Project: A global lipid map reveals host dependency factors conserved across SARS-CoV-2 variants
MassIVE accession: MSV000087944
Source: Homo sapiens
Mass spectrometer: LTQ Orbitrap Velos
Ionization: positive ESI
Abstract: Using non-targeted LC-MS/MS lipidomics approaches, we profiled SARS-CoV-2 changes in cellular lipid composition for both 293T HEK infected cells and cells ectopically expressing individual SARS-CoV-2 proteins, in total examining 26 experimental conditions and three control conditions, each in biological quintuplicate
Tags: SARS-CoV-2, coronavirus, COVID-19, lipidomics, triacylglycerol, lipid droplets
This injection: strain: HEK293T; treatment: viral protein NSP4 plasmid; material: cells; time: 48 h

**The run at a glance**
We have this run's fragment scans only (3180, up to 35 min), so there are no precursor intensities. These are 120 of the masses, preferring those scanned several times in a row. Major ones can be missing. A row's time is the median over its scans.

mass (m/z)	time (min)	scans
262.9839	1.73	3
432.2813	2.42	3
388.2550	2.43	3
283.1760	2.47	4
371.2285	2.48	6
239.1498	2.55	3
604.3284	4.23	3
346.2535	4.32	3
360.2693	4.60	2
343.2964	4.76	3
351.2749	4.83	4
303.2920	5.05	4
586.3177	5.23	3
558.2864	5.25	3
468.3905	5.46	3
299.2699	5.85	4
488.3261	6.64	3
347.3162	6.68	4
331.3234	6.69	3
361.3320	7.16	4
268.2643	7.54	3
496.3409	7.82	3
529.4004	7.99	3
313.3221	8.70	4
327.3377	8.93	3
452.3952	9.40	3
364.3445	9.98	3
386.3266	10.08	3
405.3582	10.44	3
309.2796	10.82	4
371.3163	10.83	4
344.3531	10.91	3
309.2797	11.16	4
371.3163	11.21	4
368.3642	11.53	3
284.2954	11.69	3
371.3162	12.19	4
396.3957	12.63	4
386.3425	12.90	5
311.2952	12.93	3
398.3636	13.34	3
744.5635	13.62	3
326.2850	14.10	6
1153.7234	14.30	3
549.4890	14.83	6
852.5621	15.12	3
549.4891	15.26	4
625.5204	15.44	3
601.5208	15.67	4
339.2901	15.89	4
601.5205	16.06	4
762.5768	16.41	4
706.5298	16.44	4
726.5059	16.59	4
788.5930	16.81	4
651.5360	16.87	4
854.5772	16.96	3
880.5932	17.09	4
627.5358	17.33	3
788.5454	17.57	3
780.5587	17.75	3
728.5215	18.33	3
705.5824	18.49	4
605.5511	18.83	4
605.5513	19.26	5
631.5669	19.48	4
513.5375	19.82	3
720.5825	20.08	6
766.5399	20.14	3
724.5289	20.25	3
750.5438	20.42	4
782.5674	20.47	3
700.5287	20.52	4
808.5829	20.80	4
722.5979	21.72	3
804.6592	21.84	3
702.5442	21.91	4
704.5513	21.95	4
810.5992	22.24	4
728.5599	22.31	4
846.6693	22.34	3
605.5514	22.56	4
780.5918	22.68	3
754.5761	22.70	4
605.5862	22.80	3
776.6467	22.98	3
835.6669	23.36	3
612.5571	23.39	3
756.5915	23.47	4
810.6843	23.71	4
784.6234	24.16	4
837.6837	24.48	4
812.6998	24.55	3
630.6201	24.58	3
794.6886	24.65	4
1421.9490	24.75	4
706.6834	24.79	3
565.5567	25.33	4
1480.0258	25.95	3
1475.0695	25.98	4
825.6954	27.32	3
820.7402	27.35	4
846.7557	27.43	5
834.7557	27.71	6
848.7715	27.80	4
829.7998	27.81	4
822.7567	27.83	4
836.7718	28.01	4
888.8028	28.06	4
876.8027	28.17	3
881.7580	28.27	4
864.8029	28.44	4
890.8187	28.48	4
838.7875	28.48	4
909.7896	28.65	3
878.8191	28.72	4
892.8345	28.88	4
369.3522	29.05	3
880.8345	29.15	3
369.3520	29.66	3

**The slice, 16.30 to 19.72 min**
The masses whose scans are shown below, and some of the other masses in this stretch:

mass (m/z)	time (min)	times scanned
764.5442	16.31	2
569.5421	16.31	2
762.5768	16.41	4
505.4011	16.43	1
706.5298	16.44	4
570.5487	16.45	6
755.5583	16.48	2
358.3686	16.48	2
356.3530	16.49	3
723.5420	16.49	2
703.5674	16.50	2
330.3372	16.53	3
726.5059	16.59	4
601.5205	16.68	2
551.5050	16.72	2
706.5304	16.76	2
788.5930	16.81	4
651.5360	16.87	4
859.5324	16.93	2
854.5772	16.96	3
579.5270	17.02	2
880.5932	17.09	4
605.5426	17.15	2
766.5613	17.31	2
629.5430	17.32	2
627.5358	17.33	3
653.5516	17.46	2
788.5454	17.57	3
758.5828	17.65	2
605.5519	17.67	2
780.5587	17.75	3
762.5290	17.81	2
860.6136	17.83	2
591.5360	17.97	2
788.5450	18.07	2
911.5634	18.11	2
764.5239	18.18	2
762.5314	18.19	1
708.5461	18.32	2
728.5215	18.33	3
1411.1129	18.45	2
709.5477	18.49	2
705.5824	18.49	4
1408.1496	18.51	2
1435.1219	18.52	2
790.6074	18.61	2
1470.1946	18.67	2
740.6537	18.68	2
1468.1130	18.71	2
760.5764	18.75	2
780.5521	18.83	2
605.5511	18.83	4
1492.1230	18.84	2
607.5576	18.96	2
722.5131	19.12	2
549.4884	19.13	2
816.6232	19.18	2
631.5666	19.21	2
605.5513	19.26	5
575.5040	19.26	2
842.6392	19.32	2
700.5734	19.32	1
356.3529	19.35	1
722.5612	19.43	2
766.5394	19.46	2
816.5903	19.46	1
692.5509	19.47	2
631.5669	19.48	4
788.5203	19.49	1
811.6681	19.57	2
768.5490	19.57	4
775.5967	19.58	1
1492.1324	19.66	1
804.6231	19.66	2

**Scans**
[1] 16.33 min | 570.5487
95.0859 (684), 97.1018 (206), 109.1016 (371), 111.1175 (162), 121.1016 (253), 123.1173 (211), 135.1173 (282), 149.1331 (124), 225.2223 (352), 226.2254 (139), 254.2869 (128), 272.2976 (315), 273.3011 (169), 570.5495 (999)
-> Fragments with one fitting formula: 149.1331 C11H17+, 135.1173 C10H15+, 123.1173 C9H15+, 121.1016 C9H13+, 111.1175 C8H15+, 109.1016 C8H13+, 97.1018 C7H13+, 95.0859 C7H11+.

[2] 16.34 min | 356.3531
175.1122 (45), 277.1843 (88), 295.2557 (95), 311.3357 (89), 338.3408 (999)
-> Best ion formula, uncertain: C22H46NO2+. A better scan would help confirm this.

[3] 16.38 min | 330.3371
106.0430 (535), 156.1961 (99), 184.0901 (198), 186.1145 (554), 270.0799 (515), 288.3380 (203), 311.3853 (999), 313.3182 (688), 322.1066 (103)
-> Best ion formula, uncertain: C20H44NO2+. Some main peaks are unassigned, so the spectrum may be mixed.

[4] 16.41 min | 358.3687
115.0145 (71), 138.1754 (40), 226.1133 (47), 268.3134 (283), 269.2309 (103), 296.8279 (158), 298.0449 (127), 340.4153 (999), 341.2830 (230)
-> Best ion formula, uncertain: C22H48NO2+. Some main peaks are unassigned, so the spectrum may be mixed.

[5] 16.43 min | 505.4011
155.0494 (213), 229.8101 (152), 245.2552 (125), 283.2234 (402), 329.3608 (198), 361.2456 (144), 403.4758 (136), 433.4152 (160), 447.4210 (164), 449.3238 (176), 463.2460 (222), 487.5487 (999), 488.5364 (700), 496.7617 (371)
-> Best ion formula, uncertain: C30H53N2O4+. A better scan would help confirm this. Some main peaks are unassigned, so the spectrum may be mixed.

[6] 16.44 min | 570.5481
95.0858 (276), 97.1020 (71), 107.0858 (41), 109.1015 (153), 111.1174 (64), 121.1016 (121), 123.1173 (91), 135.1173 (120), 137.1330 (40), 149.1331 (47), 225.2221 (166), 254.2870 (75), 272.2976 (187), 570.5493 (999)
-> Best ion formula, uncertain: C35H72NO4+. A better scan would help confirm this. Estimated probability 0.70.
Annotated peaks: 95.0858 C7H11+; 97.1020 C7H13+; 107.0858 C8H11+; 109.1015 C8H13+; 111.1174 C8H15+; 121.1016 C9H13+; 123.1173 C9H15+; 135.1173 C10H15+; 137.1330 C10H17+; 149.1331 C11H17+; 225.2221 C15H29O+; 570.5493 C35H72NO4+ precursor

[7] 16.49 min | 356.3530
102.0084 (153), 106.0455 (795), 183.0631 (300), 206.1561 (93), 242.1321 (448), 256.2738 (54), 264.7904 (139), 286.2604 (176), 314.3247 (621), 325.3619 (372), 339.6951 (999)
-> Best ion formula, uncertain: C22H46NO2+.

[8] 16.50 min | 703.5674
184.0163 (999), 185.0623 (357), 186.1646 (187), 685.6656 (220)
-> Best ion formula, uncertain: C47H75O4+.

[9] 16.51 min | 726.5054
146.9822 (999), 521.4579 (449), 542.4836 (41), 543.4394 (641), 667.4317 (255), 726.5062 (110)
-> C38H74NNaO8P+; most likely C38H74NO8P as [M+Na]+. No structure assigned. Estimated probability 0.87. Likely class: Glycerophospholipids.
Annotated peaks: 146.9822 C2H5NaO4P+; 521.4579 C33H61O4+; 543.4394 C33H60NaO4+ loss of C5H14NO4P; 667.4317 C35H65NaO8P+ loss of C3H9N; 726.5062 C38H74NNaO8P+ precursor

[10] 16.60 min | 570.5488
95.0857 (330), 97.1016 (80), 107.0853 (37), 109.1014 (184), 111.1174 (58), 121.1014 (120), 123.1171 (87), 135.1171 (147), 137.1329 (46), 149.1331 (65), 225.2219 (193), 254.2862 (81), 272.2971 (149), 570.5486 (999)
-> Best ion formula, uncertain: C35H72NO4+. A better scan would help confirm this. Estimated probability 0.72.
Annotated peaks: 95.0857 C7H11+; 97.1016 C7H13+; 107.0853 C8H11+; 109.1014 C8H13+; 111.1174 C8H15+; 121.1014 C9H13+; 123.1171 C9H15+; 135.1171 C10H15+; 137.1329 C10H17+; 149.1331 C11H17+; 225.2219 C15H29O+; 570.5486 C35H72NO4+ precursor

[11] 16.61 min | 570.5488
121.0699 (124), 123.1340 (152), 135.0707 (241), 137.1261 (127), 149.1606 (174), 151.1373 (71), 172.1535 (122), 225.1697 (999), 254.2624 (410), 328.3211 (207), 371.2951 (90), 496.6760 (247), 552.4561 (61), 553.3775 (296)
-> Best ion formula, uncertain: C35H72NO4+. A better scan would help confirm this. Some main peaks are unassigned, so the spectrum may be mixed.

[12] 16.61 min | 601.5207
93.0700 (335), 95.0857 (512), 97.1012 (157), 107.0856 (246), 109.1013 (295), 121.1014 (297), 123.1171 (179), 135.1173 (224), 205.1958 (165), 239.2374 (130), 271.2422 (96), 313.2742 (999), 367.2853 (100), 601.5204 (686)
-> Best ion formula, uncertain: C39H69O4+.
Annotated peaks: 93.0700 C7H9+; 95.0857 C7H11+; 97.1012 C7H13+; 107.0856 C8H11+; 109.1013 C8H13+; 121.1014 C9H13+; 123.1171 C9H15+; 135.1173 C10H15+; 205.1958 C15H25+; 239.2374 C16H31O+; 271.2422 C20H31+; 313.2742 C19H37O3+; 367.2853 C22H39O4+; 601.5204 C39H69O4+ precursor

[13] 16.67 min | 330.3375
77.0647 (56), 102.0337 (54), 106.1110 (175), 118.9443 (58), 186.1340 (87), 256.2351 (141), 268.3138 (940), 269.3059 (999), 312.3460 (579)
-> Best ion formula, uncertain: C20H44NO2+.

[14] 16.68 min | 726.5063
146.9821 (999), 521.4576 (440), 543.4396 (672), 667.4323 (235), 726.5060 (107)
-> C38H74NNaO8P+; most likely C38H74NO8P as [M+Na]+. No structure assigned. Estimated probability 0.87. Likely class: Glycerophospholipids.
Annotated peaks: 146.9821 C2H5NaO4P+; 521.4576 C33H61O4+; 543.4396 C33H60NaO4+ loss of C5H14NO4P; 667.4323 C35H65NaO8P+ loss of C3H9N; 726.5060 C38H74NNaO8P+ precursor

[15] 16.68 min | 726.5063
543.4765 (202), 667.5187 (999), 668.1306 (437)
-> Best ion formula, uncertain: C38H74NNaO8P+. A better scan would help confirm this.

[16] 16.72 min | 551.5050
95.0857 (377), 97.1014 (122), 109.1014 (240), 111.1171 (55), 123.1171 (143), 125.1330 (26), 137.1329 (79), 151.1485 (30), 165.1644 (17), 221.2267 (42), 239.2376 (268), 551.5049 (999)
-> Composition C35H67O4+; not identified further. Estimated probability 1.00. Likely class: Glycerolipids.
Annotated peaks: 95.0857 C7H11+; 97.1014 C7H13+; 109.1014 C8H13+; 111.1171 C8H15+; 123.1171 C9H15+; 125.1330 C9H17+; 137.1329 C10H17+; 151.1485 C11H19+; 165.1644 C12H21+; 221.2267 C16H29+; 239.2376 C16H31O+; 551.5049 C35H67O4+ precursor

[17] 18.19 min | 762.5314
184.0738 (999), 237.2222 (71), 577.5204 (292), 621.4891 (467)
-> C40H77NO10P+; most likely C40H76NO10P as [M+H]+. No structure assigned. Estimated probability 0.97. Likely class: Glycerophospholipids.
Annotated peaks: 184.0738 C5H15NO4P+; 237.2222 C16H29O+; 577.5204 C37H69O4+ loss of C3H8NO6P; 621.4891 C37H68NO4P+•

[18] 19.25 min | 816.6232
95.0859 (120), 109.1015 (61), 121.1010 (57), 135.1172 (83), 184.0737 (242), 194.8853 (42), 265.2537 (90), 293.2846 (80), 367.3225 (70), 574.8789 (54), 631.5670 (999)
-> Fragments with one fitting formula: 135.1172 C10H15+, 121.1010 C9H13+, 109.1015 C8H13+, 95.0859 C7H11+.

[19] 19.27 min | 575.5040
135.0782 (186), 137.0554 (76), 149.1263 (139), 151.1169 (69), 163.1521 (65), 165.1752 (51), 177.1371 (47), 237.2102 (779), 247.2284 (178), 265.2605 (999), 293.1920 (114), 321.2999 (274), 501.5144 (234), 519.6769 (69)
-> Best ion formula, uncertain: C37H67O4+. A better scan would help confirm this. Some main peaks are unassigned, so the spectrum may be mixed.

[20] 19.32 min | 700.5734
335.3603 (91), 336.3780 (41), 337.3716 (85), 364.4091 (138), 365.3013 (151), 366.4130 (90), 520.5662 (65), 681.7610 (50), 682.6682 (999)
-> Best ion formula, uncertain: C40H78NO8+. Some main peaks are unassigned, so the spectrum may be mixed.

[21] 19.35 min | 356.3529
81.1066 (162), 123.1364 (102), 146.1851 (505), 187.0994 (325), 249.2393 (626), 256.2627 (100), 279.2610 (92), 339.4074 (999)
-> Composition C22H46NO2+; not identified further. Some main peaks are unassigned, so the spectrum may be mixed.

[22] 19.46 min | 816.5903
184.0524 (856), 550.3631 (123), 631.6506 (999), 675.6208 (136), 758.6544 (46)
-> Best ion formula, uncertain: C48H83NO7P+. A better scan would help confirm this.

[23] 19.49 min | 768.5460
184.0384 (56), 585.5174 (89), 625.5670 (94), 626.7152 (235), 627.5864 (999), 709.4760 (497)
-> Composition C43H77NO8P+; not identified further. What was isolated is the M+2 isotope of that ion.

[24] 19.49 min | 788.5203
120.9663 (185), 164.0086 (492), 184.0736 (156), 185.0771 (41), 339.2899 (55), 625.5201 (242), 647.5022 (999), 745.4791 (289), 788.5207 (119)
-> Best ion formula, uncertain: C43H76NNaO8P+. Estimated probability 0.84. Likely class: Glycerophospholipids.
Annotated peaks: 164.0086 C2H8NNaO4P+; 339.2899 C21H39O3+; 647.5022 C41H68NaO4+ loss of C2H8NO4P; 745.4791 C41H71NaO8P+ loss of C2H5N; 788.5207 C43H76NNaO8P+ precursor

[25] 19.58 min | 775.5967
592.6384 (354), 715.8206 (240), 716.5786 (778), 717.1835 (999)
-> Best ion formula, uncertain: C42H84N2O8P+. Some main peaks are unassigned, so the spectrum may be mixed.

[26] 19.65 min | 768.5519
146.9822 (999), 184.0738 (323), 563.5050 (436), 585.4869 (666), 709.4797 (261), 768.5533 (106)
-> C41H80NNaO8P+; most likely C41H80NO8P as [M+Na]+. No structure assigned. Estimated probability 0.74. Likely class: Glycerophospholipids.
Annotated peaks: 146.9822 C2H5NaO4P+; 563.5050 C36H67O4+; 585.4869 C36H66NaO4+ loss of C5H14NO4P; 709.4797 C38H71NaO8P+ loss of C3H9N; 768.5533 C41H80NNaO8P+ precursor

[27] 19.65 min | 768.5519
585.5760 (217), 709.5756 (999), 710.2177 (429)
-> Best ion formula, uncertain: C41H80NNaO8P+. A better scan would help confirm this. Some main peaks are unassigned, so the spectrum may be mixed.

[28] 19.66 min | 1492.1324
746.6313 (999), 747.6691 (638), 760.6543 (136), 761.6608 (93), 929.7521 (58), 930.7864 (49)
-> Best ion formula, uncertain: C82H161N2O16P2+. Another ion of the same compound would help confirm this. Some main peaks are unassigned, so the spectrum may be mixed.

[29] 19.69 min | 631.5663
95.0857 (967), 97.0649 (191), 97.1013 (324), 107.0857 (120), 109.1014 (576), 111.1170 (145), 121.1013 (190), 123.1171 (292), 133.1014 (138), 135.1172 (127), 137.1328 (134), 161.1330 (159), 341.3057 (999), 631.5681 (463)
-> C41H75O4+; most likely C41H76O5 as [M+H-H2O]+. No structure assigned. Estimated probability 0.91. Likely class: Glycerolipids.
Annotated peaks: 95.0857 C7H11+; 97.0649 C6H9O+; 97.1013 C7H13+; 107.0857 C8H11+; 109.1014 C8H13+; 111.1170 C8H15+; 121.1013 C9H13+; 123.1171 C9H15+; 133.1014 C10H13+; 135.1172 C10H15+; 137.1328 C10H17+; 161.1330 C12H17+; 341.3057 C21H41O3+; 631.5681 C41H75O4+ precursor

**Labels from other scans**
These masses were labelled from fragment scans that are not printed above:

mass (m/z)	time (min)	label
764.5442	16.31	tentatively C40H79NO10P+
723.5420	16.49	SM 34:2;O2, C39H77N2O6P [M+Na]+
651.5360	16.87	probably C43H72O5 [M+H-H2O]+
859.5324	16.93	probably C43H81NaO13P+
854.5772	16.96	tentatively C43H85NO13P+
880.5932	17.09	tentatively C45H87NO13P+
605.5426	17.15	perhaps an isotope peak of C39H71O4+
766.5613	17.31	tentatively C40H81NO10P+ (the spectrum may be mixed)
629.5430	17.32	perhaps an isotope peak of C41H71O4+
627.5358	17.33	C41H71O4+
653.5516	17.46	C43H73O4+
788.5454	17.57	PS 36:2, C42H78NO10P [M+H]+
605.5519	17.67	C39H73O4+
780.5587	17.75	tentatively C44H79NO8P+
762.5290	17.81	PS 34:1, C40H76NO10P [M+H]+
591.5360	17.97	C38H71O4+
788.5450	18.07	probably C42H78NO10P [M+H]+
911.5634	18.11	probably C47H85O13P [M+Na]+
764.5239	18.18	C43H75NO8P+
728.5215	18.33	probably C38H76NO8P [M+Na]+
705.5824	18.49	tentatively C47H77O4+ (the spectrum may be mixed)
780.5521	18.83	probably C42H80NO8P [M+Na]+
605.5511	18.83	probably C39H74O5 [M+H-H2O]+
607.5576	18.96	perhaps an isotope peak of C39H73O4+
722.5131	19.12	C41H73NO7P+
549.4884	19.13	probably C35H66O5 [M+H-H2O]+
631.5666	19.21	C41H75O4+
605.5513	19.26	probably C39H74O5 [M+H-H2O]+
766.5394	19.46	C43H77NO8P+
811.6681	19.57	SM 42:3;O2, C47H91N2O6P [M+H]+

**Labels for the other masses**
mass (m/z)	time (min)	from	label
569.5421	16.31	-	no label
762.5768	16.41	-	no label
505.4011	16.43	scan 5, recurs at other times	tentatively C30H53N2O4+ (the spectrum may be mixed) (perhaps background, or a peak's tail)
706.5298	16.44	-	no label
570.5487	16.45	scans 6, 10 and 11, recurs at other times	tentatively C35H72NO4+ (perhaps background, or a peak's tail)
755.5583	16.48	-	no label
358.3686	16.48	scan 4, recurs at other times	tentatively C22H48NO2+ (the spectrum may be mixed) (perhaps background, or a peak's tail)
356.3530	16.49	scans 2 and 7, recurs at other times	tentatively C22H46NO2+ (perhaps background, or a peak's tail)
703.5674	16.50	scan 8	tentatively C47H75O4+
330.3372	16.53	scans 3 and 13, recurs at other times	tentatively C20H44NO2+ (the spectrum may be mixed) (perhaps background, or a peak's tail)
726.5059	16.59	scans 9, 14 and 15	probably C38H74NO8P [M+Na]+
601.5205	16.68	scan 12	tentatively C39H69O4+
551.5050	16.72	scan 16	C35H67O4+
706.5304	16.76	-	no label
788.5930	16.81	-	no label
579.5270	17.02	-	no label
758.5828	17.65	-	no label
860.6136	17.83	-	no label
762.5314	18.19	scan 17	probably C40H76NO10P [M+H]+
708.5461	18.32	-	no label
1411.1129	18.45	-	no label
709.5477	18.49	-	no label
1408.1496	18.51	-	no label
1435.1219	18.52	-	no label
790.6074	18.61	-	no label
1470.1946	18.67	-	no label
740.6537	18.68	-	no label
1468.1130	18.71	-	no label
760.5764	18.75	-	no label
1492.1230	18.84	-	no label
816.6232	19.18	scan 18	no label
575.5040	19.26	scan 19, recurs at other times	tentatively C37H67O4+ (the spectrum may be mixed) (perhaps background, or a peak's tail)
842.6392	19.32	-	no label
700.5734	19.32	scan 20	tentatively C40H78NO8+ (the spectrum may be mixed)
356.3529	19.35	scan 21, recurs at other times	probably C22H46NO2+ (the spectrum may be mixed) (perhaps background, or a peak's tail)
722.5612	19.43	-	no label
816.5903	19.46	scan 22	tentatively C48H83NO7P+
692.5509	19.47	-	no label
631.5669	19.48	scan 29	probably C41H76O5 [M+H-H2O]+
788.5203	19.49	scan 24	tentatively C43H76NNaO8P+
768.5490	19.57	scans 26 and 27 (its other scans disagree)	probably C41H80NO8P [M+Na]+
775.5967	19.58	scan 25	tentatively C42H84N2O8P+ (the spectrum may be mixed)
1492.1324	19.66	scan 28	tentatively C82H161N2O16P2+ (the spectrum may be mixed)
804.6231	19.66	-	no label